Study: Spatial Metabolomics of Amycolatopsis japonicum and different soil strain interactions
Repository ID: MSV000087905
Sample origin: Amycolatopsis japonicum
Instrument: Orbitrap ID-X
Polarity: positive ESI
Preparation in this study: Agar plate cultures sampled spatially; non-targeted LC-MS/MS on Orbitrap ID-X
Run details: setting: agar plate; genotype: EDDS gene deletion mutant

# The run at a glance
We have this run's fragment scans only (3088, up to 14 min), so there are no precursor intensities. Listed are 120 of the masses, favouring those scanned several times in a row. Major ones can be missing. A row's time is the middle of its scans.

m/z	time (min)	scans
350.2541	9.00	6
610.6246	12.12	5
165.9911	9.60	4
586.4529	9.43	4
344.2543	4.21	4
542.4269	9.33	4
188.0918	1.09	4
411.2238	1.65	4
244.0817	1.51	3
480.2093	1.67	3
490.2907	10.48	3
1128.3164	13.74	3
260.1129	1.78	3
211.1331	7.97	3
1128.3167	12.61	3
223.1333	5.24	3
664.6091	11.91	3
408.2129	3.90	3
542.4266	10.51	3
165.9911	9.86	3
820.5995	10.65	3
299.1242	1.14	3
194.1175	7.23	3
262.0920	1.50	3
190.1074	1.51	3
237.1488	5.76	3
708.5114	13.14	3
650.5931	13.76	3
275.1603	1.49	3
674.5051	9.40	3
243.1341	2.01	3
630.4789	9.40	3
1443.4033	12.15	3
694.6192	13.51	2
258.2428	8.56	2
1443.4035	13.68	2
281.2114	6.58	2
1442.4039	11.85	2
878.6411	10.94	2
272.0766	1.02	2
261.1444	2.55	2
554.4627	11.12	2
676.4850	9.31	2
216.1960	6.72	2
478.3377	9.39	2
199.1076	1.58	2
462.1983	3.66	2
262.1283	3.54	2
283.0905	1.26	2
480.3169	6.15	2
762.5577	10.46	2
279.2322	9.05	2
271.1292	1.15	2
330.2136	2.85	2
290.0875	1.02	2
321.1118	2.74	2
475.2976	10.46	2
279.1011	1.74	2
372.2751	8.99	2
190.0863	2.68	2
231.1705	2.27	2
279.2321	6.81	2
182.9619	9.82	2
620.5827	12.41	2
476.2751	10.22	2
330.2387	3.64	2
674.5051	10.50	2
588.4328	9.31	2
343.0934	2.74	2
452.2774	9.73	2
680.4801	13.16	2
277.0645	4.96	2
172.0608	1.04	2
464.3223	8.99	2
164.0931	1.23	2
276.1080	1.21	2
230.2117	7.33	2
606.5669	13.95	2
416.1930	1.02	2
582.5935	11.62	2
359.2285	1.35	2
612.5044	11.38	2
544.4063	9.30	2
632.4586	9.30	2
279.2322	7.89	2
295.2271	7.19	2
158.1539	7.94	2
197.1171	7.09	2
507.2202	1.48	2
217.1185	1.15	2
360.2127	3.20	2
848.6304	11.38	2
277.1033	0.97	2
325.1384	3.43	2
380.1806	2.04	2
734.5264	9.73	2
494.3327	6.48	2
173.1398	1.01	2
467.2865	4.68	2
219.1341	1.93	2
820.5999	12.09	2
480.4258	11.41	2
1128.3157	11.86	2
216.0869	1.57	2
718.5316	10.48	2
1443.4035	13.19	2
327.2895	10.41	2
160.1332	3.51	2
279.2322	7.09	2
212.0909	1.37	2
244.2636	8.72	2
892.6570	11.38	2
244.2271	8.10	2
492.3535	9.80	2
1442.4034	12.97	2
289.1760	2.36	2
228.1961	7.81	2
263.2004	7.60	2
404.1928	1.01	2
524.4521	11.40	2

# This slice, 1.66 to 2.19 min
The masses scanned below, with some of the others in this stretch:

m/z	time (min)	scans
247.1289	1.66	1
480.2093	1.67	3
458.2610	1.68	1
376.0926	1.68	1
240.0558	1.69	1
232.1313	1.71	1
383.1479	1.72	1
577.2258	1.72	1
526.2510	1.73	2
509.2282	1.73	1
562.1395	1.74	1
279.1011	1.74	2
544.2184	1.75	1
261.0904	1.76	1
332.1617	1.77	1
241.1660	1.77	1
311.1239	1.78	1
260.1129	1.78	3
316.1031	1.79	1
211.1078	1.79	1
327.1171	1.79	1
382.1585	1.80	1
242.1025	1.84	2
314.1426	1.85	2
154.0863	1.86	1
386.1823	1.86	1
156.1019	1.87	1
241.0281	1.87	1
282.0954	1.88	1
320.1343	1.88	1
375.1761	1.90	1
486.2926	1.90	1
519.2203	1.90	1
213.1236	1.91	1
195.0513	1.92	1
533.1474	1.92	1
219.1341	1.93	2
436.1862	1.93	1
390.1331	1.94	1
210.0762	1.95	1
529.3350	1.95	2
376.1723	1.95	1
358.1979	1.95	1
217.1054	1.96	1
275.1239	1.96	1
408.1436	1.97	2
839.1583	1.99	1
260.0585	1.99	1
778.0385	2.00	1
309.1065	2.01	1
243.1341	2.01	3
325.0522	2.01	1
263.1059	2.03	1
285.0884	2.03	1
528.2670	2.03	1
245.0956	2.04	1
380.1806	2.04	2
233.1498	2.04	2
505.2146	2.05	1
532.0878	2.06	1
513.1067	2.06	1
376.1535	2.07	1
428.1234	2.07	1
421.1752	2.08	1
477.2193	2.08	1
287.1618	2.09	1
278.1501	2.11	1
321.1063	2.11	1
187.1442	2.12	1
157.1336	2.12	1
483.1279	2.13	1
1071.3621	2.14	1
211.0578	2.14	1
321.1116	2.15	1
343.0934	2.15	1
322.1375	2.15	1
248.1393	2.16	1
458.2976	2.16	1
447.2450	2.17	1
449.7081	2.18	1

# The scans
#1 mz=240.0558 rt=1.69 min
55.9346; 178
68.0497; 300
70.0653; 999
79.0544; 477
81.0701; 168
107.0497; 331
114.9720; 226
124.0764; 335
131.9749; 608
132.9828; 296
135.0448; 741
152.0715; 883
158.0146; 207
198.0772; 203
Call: Likely iron adduct ion: FeC9H16N2O2+.

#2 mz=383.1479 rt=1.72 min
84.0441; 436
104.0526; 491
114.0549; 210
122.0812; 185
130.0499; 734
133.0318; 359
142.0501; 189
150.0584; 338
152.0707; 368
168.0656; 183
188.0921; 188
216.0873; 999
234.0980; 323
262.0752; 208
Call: Likely formula C14H26N2O8S ([M+H]+, ion C14H27N2O8S+). Likely class: Carboxylic acids and derivatives.
Possible structures for C14H26N2O8S [M+H]+ (probability):
  CSCCC(NC(=O)CCC(NCC(O)C(O)CO)C(=O)O)C(=O)O (in silico) (0.19)
  other (0.81)
Peaks:
  84.0441 C4H6NO+
  104.0526 C4H10NS+
  114.0549 C5H8NO2+
  122.0812 C4H12NO3+
  130.0499 C5H8NO3+
  133.0318 C5H9O2S+
  142.0501 C6H8NO3+
  150.0584 C5H12NO2S+
  152.0707 C8H10NO2+
  168.0656 C8H10NO3+
  188.0921 C8H14NO4+

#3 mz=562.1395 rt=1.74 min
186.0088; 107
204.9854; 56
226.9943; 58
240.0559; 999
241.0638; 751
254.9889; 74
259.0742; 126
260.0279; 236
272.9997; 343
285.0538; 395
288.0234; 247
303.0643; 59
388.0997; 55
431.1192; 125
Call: Unknown.

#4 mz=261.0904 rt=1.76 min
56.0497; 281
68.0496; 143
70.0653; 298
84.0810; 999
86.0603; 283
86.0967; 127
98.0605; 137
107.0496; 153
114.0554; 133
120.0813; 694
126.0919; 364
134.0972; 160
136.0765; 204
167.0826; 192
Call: Best ion formula, uncertain: C10H17N2O4S+.
Peaks:
  56.0497 C3H6N+
  68.0496 C4H6N+
  70.0653 C4H8N+
  84.0810 C5H10N+
  86.0603 C4H8NO+
  86.0967 C5H12N+
  98.0605 C5H8NO+
  107.0496 C7H7O+
  114.0554 C5H8NO2+
  120.0813 C8H10N+
  126.0919 C7H12NO+
  134.0972 C9H12N+
  136.0765 C8H10NO+

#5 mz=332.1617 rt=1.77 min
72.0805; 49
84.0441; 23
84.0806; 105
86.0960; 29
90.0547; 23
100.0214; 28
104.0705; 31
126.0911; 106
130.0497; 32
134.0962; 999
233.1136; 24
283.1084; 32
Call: Best ion formula, uncertain: C17H22N3O4+.
Peaks:
  72.0805 C4H10N+
  84.0806 C5H10N+
  126.0911 C7H12NO+
  134.0962 C9H12N+

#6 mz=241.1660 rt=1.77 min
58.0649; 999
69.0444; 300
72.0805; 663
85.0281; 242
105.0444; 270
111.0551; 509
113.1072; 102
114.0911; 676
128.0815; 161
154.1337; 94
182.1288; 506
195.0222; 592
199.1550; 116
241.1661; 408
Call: Candidate ion formulas, none certain: C11H21N4O2+, score 0.29. Mass differences fit C2H2O to 199.1550. Fragments with one fitting formula: 154.1337 C8H16N3+, 128.0815 C5H10N3O+, 114.0911 C6H12NO+, 113.1072 C6H13N2+, 111.0551 C5H7N2O+, 105.0444 C6H5N2+, 72.0805 C4H10N+, 69.0444 C3H5N2+, 58.0649 C3H8N+.

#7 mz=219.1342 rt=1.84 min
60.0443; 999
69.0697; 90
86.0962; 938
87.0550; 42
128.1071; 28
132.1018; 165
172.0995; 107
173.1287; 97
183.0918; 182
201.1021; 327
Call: [M+H]+ of C9H18N2O4; a weak lead is Serylleucine, CC(C)CC(NC(=O)C(N)CO)C(=O)O or something close to it.
Peaks:
  60.0443 C2H6NO+
  69.0697 C5H9+
  86.0962 C5H12N+
  87.0550 C3H7N2O+
  132.1018 C6H14NO2+
  173.1287 C8H17N2O2+

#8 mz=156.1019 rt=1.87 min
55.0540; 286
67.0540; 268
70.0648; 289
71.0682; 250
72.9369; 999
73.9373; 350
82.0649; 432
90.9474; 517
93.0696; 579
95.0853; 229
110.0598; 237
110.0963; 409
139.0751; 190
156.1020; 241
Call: Likely formula C8H13NO2 ([M+H]+, ion C8H14NO2+).
Peaks:
  55.0540 C4H7+
  67.0540 C5H7+
  70.0648 C4H8N+
  82.0649 C5H8N+
  93.0696 C7H9+
  95.0853 C7H11+
  110.0598 C6H8NO+
  110.0963 C7H12N+
  139.0751 C8H11O2+
  156.1020 C8H14NO2+ (precursor)

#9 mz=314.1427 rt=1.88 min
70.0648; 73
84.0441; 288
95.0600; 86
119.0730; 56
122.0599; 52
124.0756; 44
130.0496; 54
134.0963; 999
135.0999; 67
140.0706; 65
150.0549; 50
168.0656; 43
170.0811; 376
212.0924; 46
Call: Best ion formula, uncertain: C14H21N2O6+. What was isolated is the M+1 isotope of that ion.

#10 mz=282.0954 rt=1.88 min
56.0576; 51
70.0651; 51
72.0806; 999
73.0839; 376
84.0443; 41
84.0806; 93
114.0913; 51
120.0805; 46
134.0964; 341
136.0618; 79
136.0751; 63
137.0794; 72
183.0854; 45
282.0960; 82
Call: Likely formula C11H17NO6 ([M+Na]+, ion C11H17NNaO6+). This ion alone may not settle the call.
Peaks:
  70.0651 C4H8N+
  72.0806 C4H10N+
  84.0443 C4H6NO+
  84.0806 C5H10N+
  114.0913 C6H12NO+
  120.0805 C8H10N+
  134.0964 C9H12N+
  136.0751 C8H10NO+
  183.0854 C6H15O6+
  282.0960 C11H17NNaO6+ (precursor)

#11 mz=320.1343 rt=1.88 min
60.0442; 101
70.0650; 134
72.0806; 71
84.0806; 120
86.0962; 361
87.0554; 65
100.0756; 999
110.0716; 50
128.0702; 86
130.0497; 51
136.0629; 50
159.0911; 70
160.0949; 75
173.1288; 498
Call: Fragments with one fitting formula: 159.0911 C10H11N2+, 130.0497 C5H8NO3+, 128.0702 C6H10NO2+, 100.0756 C5H10NO+, 87.0554 C3H7N2O+, 86.0962 C5H12N+, 84.0806 C5H10N+, 72.0806 C4H10N+, 70.0650 C4H8N+, 60.0442 C2H6NO+. Possible markers: 86.0962 (leucine or isoleucine immonium).

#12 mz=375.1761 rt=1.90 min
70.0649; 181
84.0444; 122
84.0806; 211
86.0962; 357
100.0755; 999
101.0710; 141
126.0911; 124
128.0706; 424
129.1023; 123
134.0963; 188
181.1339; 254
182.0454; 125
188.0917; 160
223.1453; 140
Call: Best ion formula, uncertain: C16H27N2O8+.
Peaks:
  70.0649 C4H8N+
  84.0444 C4H6NO+
  84.0806 C5H10N+
  86.0962 C5H12N+
  100.0755 C5H10NO+
  101.0710 C4H9N2O+
  126.0911 C7H12NO+
  128.0706 C6H10NO2+
  129.1023 C6H13N2O+
  134.0963 C9H12N+
  181.1339 C10H17N2O+
  182.0454 C8H8NO4+
  188.0917 C8H14NO4+

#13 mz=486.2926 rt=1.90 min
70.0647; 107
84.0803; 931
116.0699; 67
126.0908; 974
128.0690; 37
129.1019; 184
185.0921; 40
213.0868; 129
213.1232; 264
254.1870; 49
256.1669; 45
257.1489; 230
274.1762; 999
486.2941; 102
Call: Candidate ion formulas, none certain: C22H40N5O7+, score 0.12. Fragments with one fitting formula: 129.1019 C6H13N2O+, 126.0908 C7H12NO+, 116.0699 C5H10NO2+, 84.0803 C5H10N+, 70.0647 C4H8N+. Possible markers: 84.0803 (lysine or pipecolate immonium).

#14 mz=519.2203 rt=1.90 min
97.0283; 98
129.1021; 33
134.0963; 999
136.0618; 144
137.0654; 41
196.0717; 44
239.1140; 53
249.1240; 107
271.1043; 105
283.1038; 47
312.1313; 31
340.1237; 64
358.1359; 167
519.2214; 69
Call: Candidate ion formulas, none certain: C23H31N6O8+, score 0.09. Fragments with one fitting formula: 136.0618 C5H6N5+, 134.0963 C9H12N+, 97.0283 C5H5O2+.

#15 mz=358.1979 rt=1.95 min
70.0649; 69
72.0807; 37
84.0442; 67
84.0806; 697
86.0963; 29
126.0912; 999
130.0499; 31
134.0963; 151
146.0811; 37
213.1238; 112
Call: Likely formula C16H27N3O6 ([M+H]+, ion C16H28N3O6+).
Peaks:
  70.0649 C4H8N+
  84.0442 C4H6NO+
  84.0806 C5H10N+
  126.0912 C7H12NO+
  134.0963 C9H12N+
  213.1238 C10H17N2O3+

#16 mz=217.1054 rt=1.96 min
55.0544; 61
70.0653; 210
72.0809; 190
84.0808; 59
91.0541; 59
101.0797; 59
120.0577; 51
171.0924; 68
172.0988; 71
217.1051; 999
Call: Fragments with one fitting formula: 91.0541 C7H7+, 84.0808 C5H10N+, 72.0809 C4H10N+, 70.0653 C4H8N+, 55.0544 C4H7+. Possible markers: 91.0541 (benzyl or tropylium), 84.0808 (lysine or pipecolate immonium), 70.0653 (proline immonium).

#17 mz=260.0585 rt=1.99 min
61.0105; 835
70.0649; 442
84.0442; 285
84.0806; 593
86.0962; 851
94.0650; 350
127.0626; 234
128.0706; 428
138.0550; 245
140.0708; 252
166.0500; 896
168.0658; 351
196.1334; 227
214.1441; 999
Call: Likely formula C10H13NO5S ([M+H]+, ion C10H14NO5S+). Likely class: Carboxylic acids and derivatives. This scan alone may not settle the call.
Peaks:
  61.0105 C2H5S+
  70.0649 C4H8N+
  84.0442 C4H6NO+
  84.0806 C5H10N+
  94.0650 C6H8N+
  128.0706 C6H10NO2+
  138.0550 C7H8NO2+
  140.0708 C7H10NO2+
  166.0500 C8H8NO3+
  168.0658 C8H10NO3+

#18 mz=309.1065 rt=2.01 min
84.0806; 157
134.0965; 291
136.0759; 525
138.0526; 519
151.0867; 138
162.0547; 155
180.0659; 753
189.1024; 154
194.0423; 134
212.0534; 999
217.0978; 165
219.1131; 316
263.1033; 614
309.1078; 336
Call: Best ion formula, uncertain: C14H17N2O6+.
Peaks:
  84.0806 C5H10N+
  134.0965 C9H12N+
  136.0759 C8H10NO+
  151.0867 C8H11N2O+
  162.0547 C9H8NO2+
  180.0659 C9H10NO3+
  189.1024 C11H13N2O+
  219.1131 C12H15N2O2+
  309.1078 C14H17N2O6+ (precursor)

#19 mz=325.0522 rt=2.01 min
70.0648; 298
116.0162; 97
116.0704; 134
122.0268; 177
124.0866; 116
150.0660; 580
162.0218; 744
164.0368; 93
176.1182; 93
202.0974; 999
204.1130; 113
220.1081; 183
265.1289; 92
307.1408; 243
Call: Composition C10H17N2O6S2+; not identified further. This scan alone may not settle the call.

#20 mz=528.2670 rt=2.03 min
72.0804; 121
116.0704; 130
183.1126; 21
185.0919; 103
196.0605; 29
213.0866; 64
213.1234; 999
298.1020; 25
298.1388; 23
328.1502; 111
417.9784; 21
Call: Likely formula C23H37N5O9 ([M+H]+, ion C23H38N5O9+). Likely class: Polypeptides.
Peaks:
  72.0804 C4H10N+
  116.0704 C5H10NO2+
  185.0919 C8H13N2O3+
  213.0866 C9H13N2O4+
  213.1234 C10H17N2O3+
  328.1502 C14H22N3O6+

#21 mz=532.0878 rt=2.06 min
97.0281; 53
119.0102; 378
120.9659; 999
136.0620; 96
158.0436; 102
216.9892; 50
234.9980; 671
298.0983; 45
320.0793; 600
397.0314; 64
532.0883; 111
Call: Likely formula C16H24N5O10PS ([M+Na]+, ion C16H24N5NaO10PS+). This ion alone may not settle the call.
Peaks:
  97.0281 C5H5O2+
  119.0102 C5H4NaO2+
  136.0620 C5H6N5+
  532.0883 C16H24N5NaO10PS+ (precursor)

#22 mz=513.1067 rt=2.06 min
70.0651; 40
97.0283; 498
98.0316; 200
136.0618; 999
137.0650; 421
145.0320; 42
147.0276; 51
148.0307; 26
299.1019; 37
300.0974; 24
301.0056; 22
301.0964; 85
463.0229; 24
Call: Fragments with one fitting formula: 136.0618 C5H6N5+, 97.0283 C5H5O2+. Possible markers: 136.0618 (protonated adenine).

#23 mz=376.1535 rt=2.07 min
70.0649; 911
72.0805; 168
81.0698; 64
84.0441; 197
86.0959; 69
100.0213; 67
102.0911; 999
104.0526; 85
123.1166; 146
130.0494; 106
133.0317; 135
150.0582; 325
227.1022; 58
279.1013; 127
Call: Likely formula C15H25N3O6S ([M+H]+, ion C15H26N3O6S+). This scan alone may not settle the call.
Possible structures for C15H25N3O6S [M+H]+ (probability):
  CSCCC(NC(=O)CCC(NC(=O)C1CCCN1)C(=O)O)C(=O)O (in silico) (0.15)
  other (0.85)
Peaks:
  70.0649 C4H8N+
  72.0805 C4H10N+
  81.0698 C6H9+
  84.0441 C4H6NO+
  86.0959 C5H12N+
  100.0213 C4H6NS+
  102.0911 C5H12NO+
  104.0526 C4H10NS+
  123.1166 C9H15+
  130.0494 C5H8NO3+
  133.0317 C5H9O2S+
  150.0582 C5H12NO2S+
  227.1022 C10H15N2O4+
  279.1013 C10H19N2O5S+

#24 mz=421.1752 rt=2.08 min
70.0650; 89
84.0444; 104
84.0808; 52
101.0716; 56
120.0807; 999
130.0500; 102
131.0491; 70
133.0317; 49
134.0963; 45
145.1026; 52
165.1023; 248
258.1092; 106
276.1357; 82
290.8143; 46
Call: Candidate ion formulas, none certain: C16H29N4O7S+, score 0.08. Fragments with one fitting formula: 165.1023 C9H13N2O+, 130.0500 C5H8NO3+, 120.0807 C8H10N+, 84.0808 C5H10N+, 84.0444 C4H6NO+, 70.0650 C4H8N+. Possible markers: 120.0807 (phenylalanine immonium).

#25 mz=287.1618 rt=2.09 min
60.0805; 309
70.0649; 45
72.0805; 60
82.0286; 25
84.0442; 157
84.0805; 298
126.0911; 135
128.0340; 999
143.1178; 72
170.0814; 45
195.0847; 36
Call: Fragments with one fitting formula: 143.1178 C7H15N2O+, 128.0340 C5H6NO3+, 126.0911 C7H12NO+, 84.0805 C5H10N+, 84.0442 C4H6NO+, 72.0805 C4H10N+, 60.0805 C3H10N+. Possible markers: 84.0805 (lysine or pipecolate immonium), 84.0442 (glutamate or glutamine fragment).

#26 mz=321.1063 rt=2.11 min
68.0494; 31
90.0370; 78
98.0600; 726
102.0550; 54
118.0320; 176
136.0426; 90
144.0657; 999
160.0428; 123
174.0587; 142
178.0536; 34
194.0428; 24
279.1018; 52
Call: Fragments with one fitting formula: 144.0657 C6H10NO3+, 102.0550 C4H8NO2+, 98.0600 C5H8NO+.

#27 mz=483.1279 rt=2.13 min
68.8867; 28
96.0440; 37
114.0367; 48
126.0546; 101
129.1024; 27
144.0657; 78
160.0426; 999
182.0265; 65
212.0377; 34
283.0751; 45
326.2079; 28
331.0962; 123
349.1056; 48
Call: Candidate ion formulas, none certain: C17H27N2O12S+, score 0.15. Fragments with one fitting formula: 144.0657 C6H10NO3+, 126.0546 C6H8NO2+.

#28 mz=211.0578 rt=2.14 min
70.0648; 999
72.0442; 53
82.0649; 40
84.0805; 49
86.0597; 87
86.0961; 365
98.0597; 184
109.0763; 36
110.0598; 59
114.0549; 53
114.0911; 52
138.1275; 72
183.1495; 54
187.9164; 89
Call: Fragments with one fitting formula: 72.0442 C3H6NO+.

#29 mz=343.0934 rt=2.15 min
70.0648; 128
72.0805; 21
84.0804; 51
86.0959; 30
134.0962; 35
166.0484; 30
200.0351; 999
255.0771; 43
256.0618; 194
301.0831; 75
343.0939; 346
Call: Best ion formula, uncertain: C12H20N2NaO6S+. This ion alone may not settle the call.
Peaks:
  70.0648 C4H8N+
  84.0804 C5H10N+
  200.0351 C6H11NNaO3S+
  255.0771 C9H16N2NaO3S+
  256.0618 C9H15NNaO4S+
  301.0831 C10H18N2NaO5S+
  343.0939 C12H20N2NaO6S+ (precursor)

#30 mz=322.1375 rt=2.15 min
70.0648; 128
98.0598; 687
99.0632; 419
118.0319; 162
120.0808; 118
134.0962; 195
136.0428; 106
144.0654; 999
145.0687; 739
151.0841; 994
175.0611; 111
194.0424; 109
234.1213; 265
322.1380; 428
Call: Likely formula C13H21N3O5 ([M+Na]+, ion C13H21N3NaO5+). Likely class: Carboxylic acids and derivatives. This scan alone may not settle the call.
Peaks:
  70.0648 C4H8N+
  98.0598 C5H8NO+
  120.0808 C8H10N+
  134.0962 C9H12N+
  144.0654 C6H10NO3+
  151.0841 C6H12N2NaO+
  194.0424 C7H9NNaO4+
  234.1213 C10H17N3NaO2+
  322.1380 C13H21N3NaO5+ (precursor)

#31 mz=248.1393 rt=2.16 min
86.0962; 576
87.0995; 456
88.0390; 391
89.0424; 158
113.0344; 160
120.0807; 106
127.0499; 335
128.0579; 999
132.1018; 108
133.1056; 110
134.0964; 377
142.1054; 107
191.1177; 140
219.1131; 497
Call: Best ion formula, uncertain: C13H18N3O2+.
Peaks:
  86.0962 C5H12N+
  88.0390 C3H6NO2+
  113.0344 C4H5N2O2+
  120.0807 C8H10N+
  127.0499 C5H7N2O2+
  132.1018 C6H14NO2+
  134.0964 C9H12N+
  191.1177 C11H15N2O+
  219.1131 C12H15N2O2+

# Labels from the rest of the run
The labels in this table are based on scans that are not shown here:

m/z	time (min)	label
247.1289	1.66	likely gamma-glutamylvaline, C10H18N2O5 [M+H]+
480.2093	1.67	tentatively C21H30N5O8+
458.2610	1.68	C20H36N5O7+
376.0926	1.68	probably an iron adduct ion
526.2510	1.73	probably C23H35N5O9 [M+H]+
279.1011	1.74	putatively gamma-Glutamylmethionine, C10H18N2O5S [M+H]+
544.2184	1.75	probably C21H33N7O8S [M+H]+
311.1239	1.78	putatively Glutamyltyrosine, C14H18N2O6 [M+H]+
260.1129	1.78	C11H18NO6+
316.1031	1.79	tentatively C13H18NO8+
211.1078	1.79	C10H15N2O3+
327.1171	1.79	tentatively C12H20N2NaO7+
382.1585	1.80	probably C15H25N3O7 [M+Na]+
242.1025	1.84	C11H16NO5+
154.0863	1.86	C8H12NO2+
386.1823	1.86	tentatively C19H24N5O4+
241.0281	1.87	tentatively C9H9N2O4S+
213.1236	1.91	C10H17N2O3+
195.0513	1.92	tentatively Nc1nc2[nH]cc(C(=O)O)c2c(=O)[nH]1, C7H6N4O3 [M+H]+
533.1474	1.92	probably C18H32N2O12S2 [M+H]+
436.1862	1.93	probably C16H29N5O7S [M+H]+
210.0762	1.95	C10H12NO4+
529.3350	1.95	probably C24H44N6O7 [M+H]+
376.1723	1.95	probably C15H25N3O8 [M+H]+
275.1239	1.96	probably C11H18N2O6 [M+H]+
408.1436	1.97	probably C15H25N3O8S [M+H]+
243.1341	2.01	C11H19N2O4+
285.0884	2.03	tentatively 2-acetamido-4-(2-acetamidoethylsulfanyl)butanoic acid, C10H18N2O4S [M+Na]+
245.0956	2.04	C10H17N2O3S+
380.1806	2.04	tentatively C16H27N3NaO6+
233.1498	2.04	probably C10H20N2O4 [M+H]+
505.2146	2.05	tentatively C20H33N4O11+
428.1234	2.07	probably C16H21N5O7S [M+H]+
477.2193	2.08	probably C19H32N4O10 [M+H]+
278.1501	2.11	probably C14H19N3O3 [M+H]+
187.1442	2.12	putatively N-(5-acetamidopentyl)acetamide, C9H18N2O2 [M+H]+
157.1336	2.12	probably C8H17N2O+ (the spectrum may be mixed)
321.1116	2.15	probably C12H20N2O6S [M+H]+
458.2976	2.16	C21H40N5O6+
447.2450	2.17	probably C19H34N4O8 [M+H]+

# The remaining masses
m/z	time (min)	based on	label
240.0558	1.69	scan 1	probably an iron adduct ion
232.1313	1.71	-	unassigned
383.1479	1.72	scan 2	probably C14H26N2O8S [M+H]+
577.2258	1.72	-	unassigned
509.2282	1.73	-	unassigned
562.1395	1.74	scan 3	unassigned
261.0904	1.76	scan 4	tentatively C10H17N2O4S+
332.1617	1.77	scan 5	tentatively C17H22N3O4+
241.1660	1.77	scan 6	unassigned
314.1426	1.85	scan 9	perhaps an isotope peak of C14H21N2O6+
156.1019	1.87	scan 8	probably C8H13NO2 [M+H]+
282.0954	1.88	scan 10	probably C11H17NO6 [M+Na]+
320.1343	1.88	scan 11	unassigned
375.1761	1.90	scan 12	tentatively C16H27N2O8+
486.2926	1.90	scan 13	unassigned
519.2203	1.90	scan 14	unassigned
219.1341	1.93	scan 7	tentatively Serylleucine or an isomer, C9H18N2O4 [M+H]+
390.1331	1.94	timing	probably [M+H-H2O]+ of the molecule that gives 408.1436 (C15H25N3O8S)
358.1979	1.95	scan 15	probably C16H27N3O6 [M+H]+
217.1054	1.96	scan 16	unassigned
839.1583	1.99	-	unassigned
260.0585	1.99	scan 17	probably C10H13NO5S [M+H]+
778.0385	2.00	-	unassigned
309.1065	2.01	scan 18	tentatively C14H17N2O6+
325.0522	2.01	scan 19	probably C10H17N2O6S2+
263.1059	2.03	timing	probably [M+H]+ of the molecule that gives 285.0884 (C10H18N2O4S)
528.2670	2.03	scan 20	probably C23H37N5O9 [M+H]+
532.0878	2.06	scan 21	probably C16H24N5O10PS [M+Na]+
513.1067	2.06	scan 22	unassigned
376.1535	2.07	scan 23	probably C15H25N3O6S [M+H]+
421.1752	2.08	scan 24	unassigned
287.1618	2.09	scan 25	unassigned
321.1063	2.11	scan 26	unassigned
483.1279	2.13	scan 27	unassigned
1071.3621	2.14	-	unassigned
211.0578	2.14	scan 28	unassigned
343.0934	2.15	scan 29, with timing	probably [M+Na]+ of the molecule that gives 321.1116 (C12H20N2O6S)
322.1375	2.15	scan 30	probably C13H21N3O5 [M+Na]+
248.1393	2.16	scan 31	tentatively C13H18N3O2+
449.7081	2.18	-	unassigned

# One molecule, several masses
- At 1.97 min, 2 masses probably come from one molecule, C15H25N3O8S: 408.1436 [M+H]+ and 390.1331 [M+H-H2O]+.
- At 2.03 min, 2 masses probably come from one molecule, tentatively 2-acetamido-4-(2-acetamidoethylsulfanyl)butanoic acid (C10H18N2O4S): 285.0884 [M+Na]+ and 263.1059 [M+H]+.
- At 2.15 min, 2 masses probably come from one molecule, C12H20N2O6S: 321.1116 [M+H]+ and 343.0934 [M+Na]+.